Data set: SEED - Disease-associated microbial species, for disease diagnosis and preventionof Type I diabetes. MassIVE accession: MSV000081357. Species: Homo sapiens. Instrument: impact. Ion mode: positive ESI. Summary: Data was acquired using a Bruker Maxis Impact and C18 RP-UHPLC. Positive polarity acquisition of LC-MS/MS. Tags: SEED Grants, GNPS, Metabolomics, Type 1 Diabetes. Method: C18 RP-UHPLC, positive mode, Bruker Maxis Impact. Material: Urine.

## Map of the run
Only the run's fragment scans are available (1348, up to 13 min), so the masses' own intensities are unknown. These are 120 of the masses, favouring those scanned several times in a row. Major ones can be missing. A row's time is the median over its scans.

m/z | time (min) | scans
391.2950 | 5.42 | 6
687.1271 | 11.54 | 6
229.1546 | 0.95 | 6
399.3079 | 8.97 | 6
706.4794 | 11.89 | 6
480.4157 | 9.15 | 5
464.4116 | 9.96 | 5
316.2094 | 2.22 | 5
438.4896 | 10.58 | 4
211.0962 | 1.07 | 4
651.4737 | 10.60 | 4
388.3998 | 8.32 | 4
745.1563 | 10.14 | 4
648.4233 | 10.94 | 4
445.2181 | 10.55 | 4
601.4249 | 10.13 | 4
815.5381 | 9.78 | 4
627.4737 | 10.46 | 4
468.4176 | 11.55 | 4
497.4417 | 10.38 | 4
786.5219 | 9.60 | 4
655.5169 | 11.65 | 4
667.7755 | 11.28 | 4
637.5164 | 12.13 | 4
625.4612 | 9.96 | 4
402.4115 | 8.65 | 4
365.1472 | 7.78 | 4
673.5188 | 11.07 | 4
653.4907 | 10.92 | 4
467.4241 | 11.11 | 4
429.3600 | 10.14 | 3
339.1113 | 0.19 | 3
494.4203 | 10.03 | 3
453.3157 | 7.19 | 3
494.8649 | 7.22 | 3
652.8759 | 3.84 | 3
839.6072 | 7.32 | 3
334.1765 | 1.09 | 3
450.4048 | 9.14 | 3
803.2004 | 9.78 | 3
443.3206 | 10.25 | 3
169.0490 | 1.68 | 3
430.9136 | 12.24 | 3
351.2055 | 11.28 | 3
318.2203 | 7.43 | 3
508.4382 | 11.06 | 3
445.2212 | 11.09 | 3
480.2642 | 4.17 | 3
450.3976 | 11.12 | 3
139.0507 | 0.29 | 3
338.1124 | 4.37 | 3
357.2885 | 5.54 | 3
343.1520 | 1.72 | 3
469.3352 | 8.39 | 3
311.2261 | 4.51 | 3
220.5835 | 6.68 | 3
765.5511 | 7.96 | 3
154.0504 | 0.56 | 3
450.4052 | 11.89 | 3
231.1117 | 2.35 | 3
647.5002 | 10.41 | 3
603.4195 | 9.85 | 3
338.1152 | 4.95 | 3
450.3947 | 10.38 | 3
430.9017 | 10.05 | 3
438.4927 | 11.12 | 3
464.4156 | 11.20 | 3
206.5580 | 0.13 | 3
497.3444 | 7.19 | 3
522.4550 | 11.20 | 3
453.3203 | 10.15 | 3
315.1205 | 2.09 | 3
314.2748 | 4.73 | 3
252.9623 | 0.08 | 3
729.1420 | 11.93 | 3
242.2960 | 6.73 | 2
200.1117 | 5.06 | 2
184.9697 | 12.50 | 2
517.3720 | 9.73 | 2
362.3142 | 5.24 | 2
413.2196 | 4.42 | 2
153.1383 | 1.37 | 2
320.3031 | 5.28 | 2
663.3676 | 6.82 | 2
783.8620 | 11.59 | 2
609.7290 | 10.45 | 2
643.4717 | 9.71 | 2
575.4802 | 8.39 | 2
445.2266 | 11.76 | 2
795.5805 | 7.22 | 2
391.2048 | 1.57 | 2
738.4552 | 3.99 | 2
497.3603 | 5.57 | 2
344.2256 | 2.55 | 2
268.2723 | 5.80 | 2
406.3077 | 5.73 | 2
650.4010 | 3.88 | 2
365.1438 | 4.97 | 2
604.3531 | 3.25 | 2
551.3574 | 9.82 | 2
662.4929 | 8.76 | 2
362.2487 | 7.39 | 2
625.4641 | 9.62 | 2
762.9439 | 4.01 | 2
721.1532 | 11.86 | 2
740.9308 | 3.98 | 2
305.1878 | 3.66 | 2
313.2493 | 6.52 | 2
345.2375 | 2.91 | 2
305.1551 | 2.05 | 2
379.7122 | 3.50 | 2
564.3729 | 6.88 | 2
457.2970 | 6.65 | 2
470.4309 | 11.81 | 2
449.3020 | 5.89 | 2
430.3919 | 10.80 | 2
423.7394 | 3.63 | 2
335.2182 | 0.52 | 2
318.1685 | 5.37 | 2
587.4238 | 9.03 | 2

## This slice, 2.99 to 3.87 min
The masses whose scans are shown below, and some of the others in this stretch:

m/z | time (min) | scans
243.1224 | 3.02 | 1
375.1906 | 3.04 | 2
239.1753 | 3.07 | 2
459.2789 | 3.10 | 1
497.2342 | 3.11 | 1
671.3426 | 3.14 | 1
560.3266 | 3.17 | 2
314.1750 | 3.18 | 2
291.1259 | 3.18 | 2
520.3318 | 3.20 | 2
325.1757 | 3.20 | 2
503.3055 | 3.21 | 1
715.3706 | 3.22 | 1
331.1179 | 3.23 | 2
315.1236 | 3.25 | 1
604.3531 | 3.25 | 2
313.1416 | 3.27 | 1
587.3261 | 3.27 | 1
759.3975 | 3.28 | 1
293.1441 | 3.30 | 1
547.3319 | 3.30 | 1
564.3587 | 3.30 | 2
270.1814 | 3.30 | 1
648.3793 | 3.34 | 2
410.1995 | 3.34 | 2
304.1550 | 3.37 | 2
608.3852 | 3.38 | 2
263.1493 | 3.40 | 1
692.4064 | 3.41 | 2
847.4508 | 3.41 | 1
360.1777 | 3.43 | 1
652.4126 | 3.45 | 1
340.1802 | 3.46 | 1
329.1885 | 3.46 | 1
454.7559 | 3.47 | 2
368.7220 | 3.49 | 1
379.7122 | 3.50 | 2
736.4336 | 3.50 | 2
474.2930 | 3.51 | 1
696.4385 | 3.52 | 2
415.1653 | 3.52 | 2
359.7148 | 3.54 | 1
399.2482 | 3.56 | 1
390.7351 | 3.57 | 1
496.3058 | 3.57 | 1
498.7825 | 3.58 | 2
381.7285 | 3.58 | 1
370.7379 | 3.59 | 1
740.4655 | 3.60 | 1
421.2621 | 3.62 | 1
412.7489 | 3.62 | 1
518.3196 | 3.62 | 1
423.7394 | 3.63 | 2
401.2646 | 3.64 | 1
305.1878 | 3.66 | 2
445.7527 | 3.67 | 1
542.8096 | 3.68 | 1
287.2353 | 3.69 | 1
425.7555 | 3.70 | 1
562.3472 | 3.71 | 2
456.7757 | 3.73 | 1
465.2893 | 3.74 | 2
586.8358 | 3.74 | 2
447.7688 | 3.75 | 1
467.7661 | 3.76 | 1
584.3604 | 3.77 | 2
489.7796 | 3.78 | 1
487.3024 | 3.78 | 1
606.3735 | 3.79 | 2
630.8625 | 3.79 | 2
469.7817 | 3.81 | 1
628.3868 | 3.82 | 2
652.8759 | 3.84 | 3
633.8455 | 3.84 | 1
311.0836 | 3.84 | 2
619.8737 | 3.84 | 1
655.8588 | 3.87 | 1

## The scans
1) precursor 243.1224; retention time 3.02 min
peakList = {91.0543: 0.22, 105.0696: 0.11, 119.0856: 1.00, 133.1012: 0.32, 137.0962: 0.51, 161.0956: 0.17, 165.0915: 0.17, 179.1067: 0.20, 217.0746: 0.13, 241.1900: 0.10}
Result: C12H19O5+; most likely C12H18O5 as [M+H]+. No structure assigned. Confidence 0.96.
Peak formulas, by exact mass: 91.0543 C7H7+; 105.0696 C8H9+; 119.0856 C9H11+; 133.1012 C10H13+; 137.0962 C9H13O+; 161.0956 C11H13O+; 165.0915 C10H13O2+ loss of C2H6O3; 179.1067 C11H15O2+ loss of CH2O2 + H2O

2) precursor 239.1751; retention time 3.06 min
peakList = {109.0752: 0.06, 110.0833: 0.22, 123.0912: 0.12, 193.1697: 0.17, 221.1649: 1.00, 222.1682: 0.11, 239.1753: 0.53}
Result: C13H23N2O2+; most likely C13H22N2O2 as [M+H]+. No structure assigned. Confidence 0.97.
Peak formulas, by exact mass: 109.0752 C6H9N2+; 123.0912 C7H11N2+; 193.1697 C12H21N2+ loss of CH2O2; 221.1649 C13H21N2O+ loss of H2O; 239.1753 C13H23N2O2+ (precursor)

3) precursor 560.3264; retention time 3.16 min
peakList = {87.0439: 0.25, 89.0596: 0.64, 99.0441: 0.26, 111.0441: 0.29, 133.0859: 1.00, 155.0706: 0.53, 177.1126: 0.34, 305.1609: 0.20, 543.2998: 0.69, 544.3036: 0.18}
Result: C24H50NO13+; most likely C24H46O13 as [M+NH4]+. No structure assigned. Confidence 0.98.
Peak formulas, by exact mass: 87.0439 C4H7O2+; 89.0596 C4H9O2+; 99.0441 C5H7O2+; 111.0441 C6H7O2+; 133.0859 C6H13O3+; 155.0706 C8H11O3+; 177.1126 C8H17O4+; 305.1609 C14H25O7+; 543.2998 C24H47O13+ loss of NH3

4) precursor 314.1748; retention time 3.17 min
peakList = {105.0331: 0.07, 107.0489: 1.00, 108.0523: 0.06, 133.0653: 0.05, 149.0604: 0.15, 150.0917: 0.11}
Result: Ion formula C19H24NO3+; adduct and structure open. Confidence 0.99.
Peak formulas, by exact mass: 105.0331 C7H5O+; 107.0489 C7H7O+; 133.0653 C9H9O+; 149.0604 C9H9O2+; 150.0917 C9H12NO+

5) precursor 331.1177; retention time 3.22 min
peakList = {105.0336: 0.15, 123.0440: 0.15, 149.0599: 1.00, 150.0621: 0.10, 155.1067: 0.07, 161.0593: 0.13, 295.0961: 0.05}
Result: C18H19O6+; most likely C18H18O6 as [M+H]+. No structure assigned. Confidence 0.93.
Peak formulas, by exact mass: 105.0336 C7H5O+; 123.0440 C7H7O2+; 149.0599 C9H9O2+; 161.0593 C10H9O2+; 295.0961 C18H15O4+ loss of 2 H2O
Candidates for C18H18O6 [M+H]+, with the chance of each: 3,4-bis[(3,4-dihydroxyphenyl)methyl]oxolan-2-one, O=C1OCC(Cc2ccc(O)c(O)c2)C1Cc1ccc(O)c(O)c1 0.13; O=C1OCC(Cc2cc(O)cc(O)c2)C1Cc1cc(O)cc(O)c1 (in silico) 0.06; none of these 0.81

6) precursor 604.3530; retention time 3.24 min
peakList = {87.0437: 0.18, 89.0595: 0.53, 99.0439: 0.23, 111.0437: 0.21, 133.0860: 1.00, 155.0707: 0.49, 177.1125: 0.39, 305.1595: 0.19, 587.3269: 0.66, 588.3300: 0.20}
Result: C26H54NO14+; most likely C26H50O14 as [M+NH4]+. No structure assigned. Confidence 0.94.
Peak formulas, by exact mass: 87.0437 C4H7O2+; 89.0595 C4H9O2+; 99.0439 C5H7O2+; 111.0437 C6H7O2+; 133.0860 C6H13O3+; 155.0707 C8H11O3+; 177.1125 C8H17O4+; 305.1595 C14H25O7+; 587.3269 C26H51O14+ loss of NH3

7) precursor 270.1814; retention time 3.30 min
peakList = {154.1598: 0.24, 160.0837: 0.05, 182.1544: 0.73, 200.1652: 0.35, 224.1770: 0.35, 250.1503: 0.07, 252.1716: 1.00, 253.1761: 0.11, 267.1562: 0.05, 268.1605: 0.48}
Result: Neutral losses: H2O to 252.1716, CH2O2 to 224.1770. By mass alone: 154.1598 C10H20N+.

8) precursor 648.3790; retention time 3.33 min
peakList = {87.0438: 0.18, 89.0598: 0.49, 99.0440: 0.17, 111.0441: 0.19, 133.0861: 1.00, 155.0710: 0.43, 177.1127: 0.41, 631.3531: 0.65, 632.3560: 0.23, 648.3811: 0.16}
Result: C28H58NO15+; most likely C28H54O15 as [M+NH4]+. No structure assigned. Confidence 0.94.
Peak formulas, by exact mass: 87.0438 C4H7O2+; 89.0598 C4H9O2+; 99.0440 C5H7O2+; 111.0441 C6H7O2+; 133.0861 C6H13O3+; 155.0710 C8H11O3+; 177.1127 C8H17O4+; 631.3531 C28H55O15+ loss of NH3; 648.3811 C28H58NO15+ (precursor)
Candidates for C28H54O15 [M+NH4]+, with the chance of each: OCCOCCOCCOCCOCCOCCOC1COC2C(OCCOCCOCCOCCOCCO)COC12 (in silico) 0.08; O=C(O)CCCCC(=O)OCCOCCOCCOCCOCCOCCOCCOCCOCCOCCOCCO 0.05; none of these 0.87

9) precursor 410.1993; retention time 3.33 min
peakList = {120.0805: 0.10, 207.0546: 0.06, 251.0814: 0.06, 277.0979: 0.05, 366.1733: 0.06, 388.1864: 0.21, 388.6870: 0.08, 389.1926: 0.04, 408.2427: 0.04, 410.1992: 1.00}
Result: Not annotated.

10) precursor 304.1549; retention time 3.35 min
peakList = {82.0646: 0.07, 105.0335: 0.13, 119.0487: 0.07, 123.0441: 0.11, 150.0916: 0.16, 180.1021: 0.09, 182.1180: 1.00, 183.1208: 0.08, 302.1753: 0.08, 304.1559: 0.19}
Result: [M+H]+ of C17H21NO4. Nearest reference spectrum Cocaine, COC(=O)C1C(OC(=O)c2ccccc2)CC2CCC1N2C; the fit is partial, so an isomer is as likely.
Peak formulas, by exact mass: 82.0646 C5H8N+; 105.0335 C7H5O+; 119.0487 C8H7O+; 150.0916 C9H12NO+; 182.1180 C10H16NO2+; 304.1559 C17H22NO4+ (precursor)

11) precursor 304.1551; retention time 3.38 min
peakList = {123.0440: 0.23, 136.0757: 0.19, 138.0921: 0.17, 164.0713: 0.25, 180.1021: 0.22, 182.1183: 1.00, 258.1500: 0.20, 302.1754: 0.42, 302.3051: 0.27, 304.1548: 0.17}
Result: [M+H]+ of C17H21NO4; probably Cocaine, COC(=O)C1C(OC(=O)c2ccccc2)CC2CCC1N2C or a near isomer. Confidence 0.82.
Peak formulas, by exact mass: 123.0440 C7H7O2+; 136.0757 C8H10NO+; 138.0921 C8H12NO+; 164.0713 C9H10NO2+; 180.1021 C10H14NO2+; 182.1183 C10H16NO2+; 258.1500 C16H20NO2+ loss of CH2O2; 304.1548 C17H22NO4+ (precursor)
Candidates for C17H21NO4 [M+H]+, with the chance of each: Cocaine, COC(=O)C1C(OC(=O)c2ccccc2)CC2CCC1N2C 0.48; CCOC(=O)C1C2CCC(CC1OC(=O)c1ccccc1)N2 0.25; CC1=CC(=CCCN2CCCC2C2C=C(C)C(=O)O2)OC1=O 0.08; CC1C(O)C(C(=O)OC(=O)c2ccccc2)C2CCC1N2C 0.04; none of these 0.15

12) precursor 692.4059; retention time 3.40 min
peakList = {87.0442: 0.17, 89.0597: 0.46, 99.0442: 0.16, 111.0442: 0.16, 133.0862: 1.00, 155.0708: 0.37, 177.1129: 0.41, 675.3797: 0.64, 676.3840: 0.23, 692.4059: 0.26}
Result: C30H62NO16+; most likely C30H58O16 as [M+NH4]+. No structure assigned. Confidence 0.92.
Peak formulas, by exact mass: 87.0442 C4H7O2+; 89.0597 C4H9O2+; 99.0442 C5H7O2+; 111.0442 C6H7O2+; 133.0862 C6H13O3+; 155.0708 C8H11O3+; 177.1129 C8H17O4+; 675.3797 C30H59O16+ loss of NH3; 692.4059 C30H62NO16+ (precursor)
Candidates for C30H58O16 [M+NH4]+, with the chance of each: OCCOCCOCCOCCOCCOCCOC1COC2C(OCCOCCOCCOCCOCCOCCO)COC12 (in silico) 0.08; O=C(O)CCCCC(=O)OCCOCCOCCOCCOCCOCCOCCOCCOCCOCCOCCOCCO 0.04; O=C(CCCCC(=O)OCCOCCOCCOCCOCCOCCO)OCCOCCOCCOCCOCCOCCO (in silico) 0.03; none of these 0.85

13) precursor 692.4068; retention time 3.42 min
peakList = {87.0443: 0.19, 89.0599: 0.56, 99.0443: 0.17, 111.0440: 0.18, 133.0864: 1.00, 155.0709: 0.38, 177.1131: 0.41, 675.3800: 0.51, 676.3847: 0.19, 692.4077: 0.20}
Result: C30H62NO16+; most likely C30H58O16 as [M+NH4]+. No structure assigned. A better scan would help confirm this. Confidence 0.86.
Peak formulas, by exact mass: 87.0443 C4H7O2+; 89.0599 C4H9O2+; 99.0443 C5H7O2+; 111.0440 C6H7O2+; 133.0864 C6H13O3+; 155.0709 C8H11O3+; 177.1131 C8H17O4+; 675.3800 C30H59O16+ loss of NH3; 692.4077 C30H62NO16+ (precursor)
Candidates for C30H58O16 [M+NH4]+, with the chance of each: OCCOCCOCCOCCOCCOCCOC1COC2C(OCCOCCOCCOCCOCCOCCO)COC12 (in silico) 0.07; O=C(O)CCCCC(=O)OCCOCCOCCOCCOCCOCCOCCOCCOCCOCCOCCOCCO 0.03; O=C(CCCCC(=O)OCCOCCOCCOCCOCCOCCO)OCCOCCOCCOCCOCCOCCO (in silico) 0.03; none of these 0.87

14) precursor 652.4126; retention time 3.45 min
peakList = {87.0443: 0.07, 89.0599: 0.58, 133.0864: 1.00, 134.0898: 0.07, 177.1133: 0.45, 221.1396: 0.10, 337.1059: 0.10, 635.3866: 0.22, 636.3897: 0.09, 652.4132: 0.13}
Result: [M+NH4]+ of C28H58O15. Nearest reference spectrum HO-PEG14-OH, OCCOCCOCCOCCOCCOCCOCCOCCOCCOCCOCCOCCOCCOCCO; the fit is partial, so an isomer is as likely.
Peak formulas, by exact mass: 87.0443 C4H7O2+; 89.0599 C4H9O2+; 133.0864 C6H13O3+; 177.1133 C8H17O4+; 221.1396 C10H21O5+; 635.3866 C28H59O15+ loss of NH3; 652.4132 C28H62NO15+ (precursor)

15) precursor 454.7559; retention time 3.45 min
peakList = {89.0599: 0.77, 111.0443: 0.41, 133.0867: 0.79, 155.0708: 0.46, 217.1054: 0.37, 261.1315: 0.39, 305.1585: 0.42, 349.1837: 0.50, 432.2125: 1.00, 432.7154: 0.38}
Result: By mass alone: 89.0599 C4H9O2+. Possible markers: 89.0599 (polyethylene glycol unit).

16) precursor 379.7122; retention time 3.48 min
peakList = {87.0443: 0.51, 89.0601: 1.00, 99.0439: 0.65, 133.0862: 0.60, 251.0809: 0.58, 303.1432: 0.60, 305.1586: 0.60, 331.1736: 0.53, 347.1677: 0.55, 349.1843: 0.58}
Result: By mass alone: 89.0601 C4H9O2+, 87.0443 C4H7O2+. Possible markers: 89.0601 (polyethylene glycol unit).

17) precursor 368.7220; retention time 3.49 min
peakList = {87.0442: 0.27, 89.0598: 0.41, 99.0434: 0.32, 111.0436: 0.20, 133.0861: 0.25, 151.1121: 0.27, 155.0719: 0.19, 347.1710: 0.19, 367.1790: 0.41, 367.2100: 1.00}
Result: By mass alone: 89.0598 C4H9O2+, 87.0442 C4H7O2+. Possible markers: 89.0598 (polyethylene glycol unit).

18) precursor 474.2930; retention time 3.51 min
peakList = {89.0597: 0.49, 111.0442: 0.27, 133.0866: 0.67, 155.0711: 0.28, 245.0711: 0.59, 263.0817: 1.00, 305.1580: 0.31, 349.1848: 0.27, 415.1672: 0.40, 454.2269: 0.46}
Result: By mass alone: 89.0597 C4H9O2+. Possible markers: 89.0597 (polyethylene glycol unit).

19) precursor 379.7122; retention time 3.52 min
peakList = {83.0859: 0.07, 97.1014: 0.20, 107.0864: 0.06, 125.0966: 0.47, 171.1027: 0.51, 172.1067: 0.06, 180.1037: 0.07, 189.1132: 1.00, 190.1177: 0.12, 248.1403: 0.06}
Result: By mass alone: 107.0864 C8H11+, 97.1014 C7H13+, 83.0859 C6H11+.

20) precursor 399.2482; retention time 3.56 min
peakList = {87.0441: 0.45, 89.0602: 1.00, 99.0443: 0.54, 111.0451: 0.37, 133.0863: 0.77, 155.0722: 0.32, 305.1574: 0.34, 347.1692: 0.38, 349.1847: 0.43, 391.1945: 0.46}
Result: By mass alone: 89.0602 C4H9O2+, 87.0441 C4H7O2+. Possible markers: 89.0602 (polyethylene glycol unit).

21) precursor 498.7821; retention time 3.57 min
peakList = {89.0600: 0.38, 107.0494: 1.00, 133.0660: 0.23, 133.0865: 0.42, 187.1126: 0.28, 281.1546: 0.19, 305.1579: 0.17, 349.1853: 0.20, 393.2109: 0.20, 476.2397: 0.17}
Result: By mass alone: 89.0600 C4H9O2+. Possible markers: 89.0600 (polyethylene glycol unit).

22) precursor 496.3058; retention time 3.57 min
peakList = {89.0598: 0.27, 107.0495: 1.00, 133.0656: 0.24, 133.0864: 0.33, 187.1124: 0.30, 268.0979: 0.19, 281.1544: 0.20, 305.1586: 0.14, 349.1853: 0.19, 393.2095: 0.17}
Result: By mass alone: 89.0598 C4H9O2+. Possible markers: 89.0598 (polyethylene glycol unit).

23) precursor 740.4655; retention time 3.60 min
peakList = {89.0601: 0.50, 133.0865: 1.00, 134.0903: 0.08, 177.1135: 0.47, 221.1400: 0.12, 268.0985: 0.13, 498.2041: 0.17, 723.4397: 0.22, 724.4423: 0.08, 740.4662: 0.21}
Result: Tentatively HO-PEG16-OH, OCCOCCOCCOCCOCCOCCOCCOCCOCCOCCOCCOCCOCCOCCOCCOCCO (C32H66O17, [M+NH4]+). Confidence 0.67. Class: Organooxygen compounds.
Peak formulas, by exact mass: 89.0601 C4H9O2+; 133.0865 C6H13O3+; 177.1135 C8H17O4+; 221.1400 C10H21O5+; 268.0985 C16H14NO3+; 498.2041 C16H36NO16+; 723.4397 C32H67O17+ loss of NH3; 740.4662 C32H70NO17+ (precursor)
Candidates for C32H66O17 [M+NH4]+, with the chance of each: HO-PEG16-OH, OCCOCCOCCOCCOCCOCCOCCOCCOCCOCCOCCOCCOCCOCCOCCOCCO 0.67; none of these 0.33

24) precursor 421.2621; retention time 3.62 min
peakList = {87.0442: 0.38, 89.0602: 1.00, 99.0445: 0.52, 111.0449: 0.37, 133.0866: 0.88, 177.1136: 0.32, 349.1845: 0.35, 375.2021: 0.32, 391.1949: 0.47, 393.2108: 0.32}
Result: By mass alone: 89.0602 C4H9O2+, 87.0442 C4H7O2+. Possible markers: 89.0602 (polyethylene glycol unit).

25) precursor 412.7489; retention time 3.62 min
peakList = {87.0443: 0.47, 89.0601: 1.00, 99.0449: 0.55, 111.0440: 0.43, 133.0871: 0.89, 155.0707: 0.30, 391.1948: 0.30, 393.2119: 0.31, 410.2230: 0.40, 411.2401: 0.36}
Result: By mass alone: 89.0601 C4H9O2+, 87.0443 C4H7O2+. Possible markers: 89.0601 (polyethylene glycol unit).

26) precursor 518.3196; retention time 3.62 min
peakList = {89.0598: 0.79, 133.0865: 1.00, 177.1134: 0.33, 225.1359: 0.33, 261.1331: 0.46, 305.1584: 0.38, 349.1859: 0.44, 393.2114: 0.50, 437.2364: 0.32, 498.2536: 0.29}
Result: By mass alone: 89.0598 C4H9O2+. Possible markers: 89.0598 (polyethylene glycol unit).

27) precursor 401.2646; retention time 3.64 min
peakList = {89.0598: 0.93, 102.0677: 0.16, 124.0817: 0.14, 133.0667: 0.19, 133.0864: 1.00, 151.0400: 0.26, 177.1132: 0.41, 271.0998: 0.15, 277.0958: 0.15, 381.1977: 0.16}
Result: By mass alone: 89.0598 C4H9O2+. Possible markers: 89.0598 (polyethylene glycol unit).

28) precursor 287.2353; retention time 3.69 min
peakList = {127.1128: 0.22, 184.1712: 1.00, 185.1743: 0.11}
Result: Likely carboxymethyl-dimethyl-[3-(octanoylamino)propyl]azanium, CCCCCCCC(=O)NCCC[N+](C)(C)CC(=O)[O-] (C15H30N2O3, [M+H]+). Confidence 0.82.
Peak formulas, by exact mass: 127.1128 C8H15O+ (*C(=O)CCCCCCC); 184.1712 C11H22NO+ (*CCCNC(=O)CCCCCCC)
Candidates for C15H30N2O3 [M+H]+, with the chance of each: carboxymethyl-dimethyl-[3-(octanoylamino)propyl]azanium, CCCCCCCC(=O)NCCC[N+](C)(C)CC(=O)[O-] 0.82; none of these 0.18

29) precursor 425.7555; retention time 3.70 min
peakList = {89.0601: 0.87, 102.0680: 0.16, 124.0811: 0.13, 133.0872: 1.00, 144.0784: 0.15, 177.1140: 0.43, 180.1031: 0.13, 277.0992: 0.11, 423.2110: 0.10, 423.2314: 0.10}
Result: By mass alone: 89.0601 C4H9O2+. Possible markers: 89.0601 (polyethylene glycol unit).

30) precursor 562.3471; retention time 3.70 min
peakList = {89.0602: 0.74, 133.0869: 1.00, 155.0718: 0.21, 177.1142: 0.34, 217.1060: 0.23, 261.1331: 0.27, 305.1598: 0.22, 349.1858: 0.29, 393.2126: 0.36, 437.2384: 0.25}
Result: By mass alone: 89.0602 C4H9O2+. Possible markers: 89.0602 (polyethylene glycol unit).

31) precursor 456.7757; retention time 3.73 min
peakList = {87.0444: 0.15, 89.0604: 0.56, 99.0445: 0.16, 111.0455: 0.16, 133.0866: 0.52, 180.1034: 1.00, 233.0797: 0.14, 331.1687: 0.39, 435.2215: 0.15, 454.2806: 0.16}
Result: By mass alone: 89.0604 C4H9O2+, 87.0444 C4H7O2+. Possible markers: 89.0604 (polyethylene glycol unit).

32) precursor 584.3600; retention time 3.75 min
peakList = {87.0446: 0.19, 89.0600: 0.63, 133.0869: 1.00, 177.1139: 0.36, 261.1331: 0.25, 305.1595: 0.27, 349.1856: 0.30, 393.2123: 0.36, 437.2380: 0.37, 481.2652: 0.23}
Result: Formula candidates: C34H50NO7+, score 0.11. By mass alone: 89.0600 C4H9O2+, 87.0446 C4H7O2+. Possible markers: 89.0600 (polyethylene glycol unit).

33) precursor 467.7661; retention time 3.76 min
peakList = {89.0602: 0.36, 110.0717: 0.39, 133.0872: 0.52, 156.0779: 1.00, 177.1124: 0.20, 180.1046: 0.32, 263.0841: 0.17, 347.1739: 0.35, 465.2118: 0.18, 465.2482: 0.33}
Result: By mass alone: 89.0602 C4H9O2+. Possible markers: 89.0602 (polyethylene glycol unit).

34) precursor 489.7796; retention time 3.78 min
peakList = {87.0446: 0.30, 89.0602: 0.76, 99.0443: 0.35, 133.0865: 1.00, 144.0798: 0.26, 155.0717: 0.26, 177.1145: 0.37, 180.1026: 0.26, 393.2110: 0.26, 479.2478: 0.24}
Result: By mass alone: 89.0602 C4H9O2+, 87.0446 C4H7O2+. Possible markers: 89.0602 (polyethylene glycol unit).

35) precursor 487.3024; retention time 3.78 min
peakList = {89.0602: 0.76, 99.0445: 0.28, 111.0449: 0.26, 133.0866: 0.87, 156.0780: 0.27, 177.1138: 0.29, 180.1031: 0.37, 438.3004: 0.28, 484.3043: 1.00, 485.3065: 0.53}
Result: By mass alone: 89.0602 C4H9O2+. Possible markers: 89.0602 (polyethylene glycol unit).

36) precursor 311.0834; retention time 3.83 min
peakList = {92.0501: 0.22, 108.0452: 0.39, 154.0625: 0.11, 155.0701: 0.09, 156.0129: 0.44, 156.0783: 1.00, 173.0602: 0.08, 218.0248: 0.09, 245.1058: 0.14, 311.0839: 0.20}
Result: Ion formula C12H15N4O4S+; adduct and structure open. Confidence 1.00. Class: Benzene and substituted derivatives.
Peak formulas, by exact mass: 92.0501 C6H6N+; 108.0452 C6H6NO+; 155.0701 C8H11O3+; 156.0129 C6H6NO2S+; 245.1058 C12H13N4O2+ loss of H2O2S; 311.0839 C12H15N4O4S+ (precursor)

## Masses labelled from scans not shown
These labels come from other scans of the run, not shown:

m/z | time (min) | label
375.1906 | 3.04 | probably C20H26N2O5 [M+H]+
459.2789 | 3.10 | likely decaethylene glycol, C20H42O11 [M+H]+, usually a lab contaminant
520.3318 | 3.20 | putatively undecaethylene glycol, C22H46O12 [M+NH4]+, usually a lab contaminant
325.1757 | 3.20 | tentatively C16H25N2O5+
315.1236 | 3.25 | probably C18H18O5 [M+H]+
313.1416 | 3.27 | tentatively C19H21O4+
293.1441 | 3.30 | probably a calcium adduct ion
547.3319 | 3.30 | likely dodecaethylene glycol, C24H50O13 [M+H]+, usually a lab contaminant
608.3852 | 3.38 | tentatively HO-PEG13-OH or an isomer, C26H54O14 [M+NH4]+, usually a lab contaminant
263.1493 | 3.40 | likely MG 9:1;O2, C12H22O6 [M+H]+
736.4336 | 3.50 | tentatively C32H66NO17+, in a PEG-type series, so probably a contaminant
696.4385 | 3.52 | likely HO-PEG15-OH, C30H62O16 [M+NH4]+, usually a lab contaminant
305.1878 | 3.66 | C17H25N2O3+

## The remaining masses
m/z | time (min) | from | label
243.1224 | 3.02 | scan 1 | probably C12H18O5 [M+H]+
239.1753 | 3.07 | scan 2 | probably C13H22N2O2 [M+H]+
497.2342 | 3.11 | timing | probably [M+K]+ of the molecule that gives 459.2789 (likely decaethylene glycol), usually a lab contaminant
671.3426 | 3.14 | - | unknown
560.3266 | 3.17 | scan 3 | probably C24H46O13 [M+NH4]+, in a PEG-type series, so probably a contaminant
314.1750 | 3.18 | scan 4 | C19H24NO3+
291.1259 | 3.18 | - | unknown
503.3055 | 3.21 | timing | probably [M+H]+ of the molecule that gives 520.3318 (putatively undecaethylene glycol), usually a lab contaminant
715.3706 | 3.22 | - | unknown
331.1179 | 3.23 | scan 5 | probably C18H18O6 [M+H]+
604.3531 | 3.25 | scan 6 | probably C26H50O14 [M+NH4]+, in a PEG-type series, so probably a contaminant
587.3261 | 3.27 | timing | probably [M+H]+ of the molecule that gives 604.3531 (C26H50O14), in a PEG-type series, so probably a contaminant
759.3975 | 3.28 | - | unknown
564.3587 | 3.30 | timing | probably [M+NH4]+ of the molecule that gives 547.3319 (likely dodecaethylene glycol), usually a lab contaminant
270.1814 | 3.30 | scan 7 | unknown
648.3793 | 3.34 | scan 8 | probably C28H54O15 [M+NH4]+, in a PEG-type series, so probably a contaminant
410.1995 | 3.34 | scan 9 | unknown
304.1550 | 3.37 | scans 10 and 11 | likely Cocaine or an isomer, C17H21NO4 [M+H]+
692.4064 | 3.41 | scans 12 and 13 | probably C30H58O16 [M+NH4]+, in a PEG-type series, so probably a contaminant
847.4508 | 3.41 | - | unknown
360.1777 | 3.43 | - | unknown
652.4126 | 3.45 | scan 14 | tentatively HO-PEG14-OH or an isomer, C28H58O15 [M+NH4]+, usually a lab contaminant
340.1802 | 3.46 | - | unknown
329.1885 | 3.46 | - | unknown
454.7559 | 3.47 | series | probably a PEG-type polymer or detergent, one of a series 44.026 Da apart in neutral mass
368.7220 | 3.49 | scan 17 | unknown
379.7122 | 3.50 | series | probably a PEG-type polymer or detergent, one of a series 44.026 Da apart in neutral mass
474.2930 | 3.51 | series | probably a PEG-type polymer or detergent, one of a series 44.026 Da apart in neutral mass
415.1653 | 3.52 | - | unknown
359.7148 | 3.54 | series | probably a PEG-type polymer or detergent, one of a series 44.026 Da apart in neutral mass
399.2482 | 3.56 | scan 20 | unknown
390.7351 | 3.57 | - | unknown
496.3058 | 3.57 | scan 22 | unknown
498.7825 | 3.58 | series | probably a PEG-type polymer or detergent, one of a series 44.026 Da apart in neutral mass
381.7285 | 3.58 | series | probably a PEG-type polymer or detergent, one of a series 44.026 Da apart in neutral mass
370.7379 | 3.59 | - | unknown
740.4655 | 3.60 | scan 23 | tentatively HO-PEG16-OH, C32H66O17 [M+NH4]+, usually a lab contaminant
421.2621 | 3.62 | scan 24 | unknown
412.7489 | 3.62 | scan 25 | unknown
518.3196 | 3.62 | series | probably a PEG-type polymer or detergent, one of a series 44.026 Da apart in neutral mass
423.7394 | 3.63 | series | probably a PEG-type polymer or detergent, one of a series 44.026 Da apart in neutral mass
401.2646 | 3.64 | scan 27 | unknown
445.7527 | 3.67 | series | probably a PEG-type polymer or detergent, one of a series 44.026 Da apart in neutral mass
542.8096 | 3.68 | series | probably a PEG-type polymer or detergent, one of a series 44.026 Da apart in neutral mass
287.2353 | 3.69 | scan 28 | likely carboxymethyl-dimethyl-[3-(octanoylamino)propyl]azanium, C15H30N2O3 [M+H]+, usually a lab contaminant
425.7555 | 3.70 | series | probably a PEG-type polymer or detergent, one of a series 44.026 Da apart in neutral mass
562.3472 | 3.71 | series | probably a PEG-type polymer or detergent, one of a series 44.026 Da apart in neutral mass
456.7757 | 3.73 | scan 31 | unknown
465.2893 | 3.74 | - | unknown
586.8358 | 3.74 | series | probably a PEG-type polymer or detergent, one of a series 44.026 Da apart in neutral mass
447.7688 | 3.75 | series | probably a PEG-type polymer or detergent, one of a series 44.026 Da apart in neutral mass
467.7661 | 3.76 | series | probably a PEG-type polymer or detergent, one of a series 44.026 Da apart in neutral mass
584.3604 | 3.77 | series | probably a PEG-type polymer or detergent, one of a series 44.026 Da apart in neutral mass
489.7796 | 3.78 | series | probably a PEG-type polymer or detergent, one of a series 44.026 Da apart in neutral mass
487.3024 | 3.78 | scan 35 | unknown
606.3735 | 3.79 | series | probably a PEG-type polymer or detergent, one of a series 44.026 Da apart in neutral mass
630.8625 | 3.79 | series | probably a PEG-type polymer or detergent, one of a series 44.026 Da apart in neutral mass
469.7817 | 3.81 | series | probably a PEG-type polymer or detergent, one of a series 44.026 Da apart in neutral mass
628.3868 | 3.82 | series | probably a PEG-type polymer or detergent, one of a series 44.026 Da apart in neutral mass
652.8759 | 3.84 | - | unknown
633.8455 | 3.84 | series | probably a PEG-type polymer or detergent, one of a series 44.026 Da apart in neutral mass
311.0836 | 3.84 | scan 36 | C12H15N4O4S+
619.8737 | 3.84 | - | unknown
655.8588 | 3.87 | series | probably a PEG-type polymer or detergent, one of a series 44.026 Da apart in neutral mass

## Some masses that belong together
- At 3.10 min, 2 masses probably come from one molecule, likely decaethylene glycol (C20H42O11), usually a lab contaminant: 459.2789 [M+H]+ and 497.2342 [M+K]+.
- At 3.20 min, 2 masses probably come from one molecule, putatively undecaethylene glycol (C22H46O12), usually a lab contaminant: 520.3318 [M+NH4]+ and 503.3055 [M+H]+.
- At 3.25 min, 2 masses probably come from one molecule, C26H50O14, in a PEG-type series, so probably a contaminant: 604.3531 [M+NH4]+ and 587.3261 [M+H]+.
- At 3.30 min, 2 masses probably come from one molecule, likely dodecaethylene glycol (C24H50O13), usually a lab contaminant: 547.3319 [M+H]+ and 564.3587 [M+NH4]+.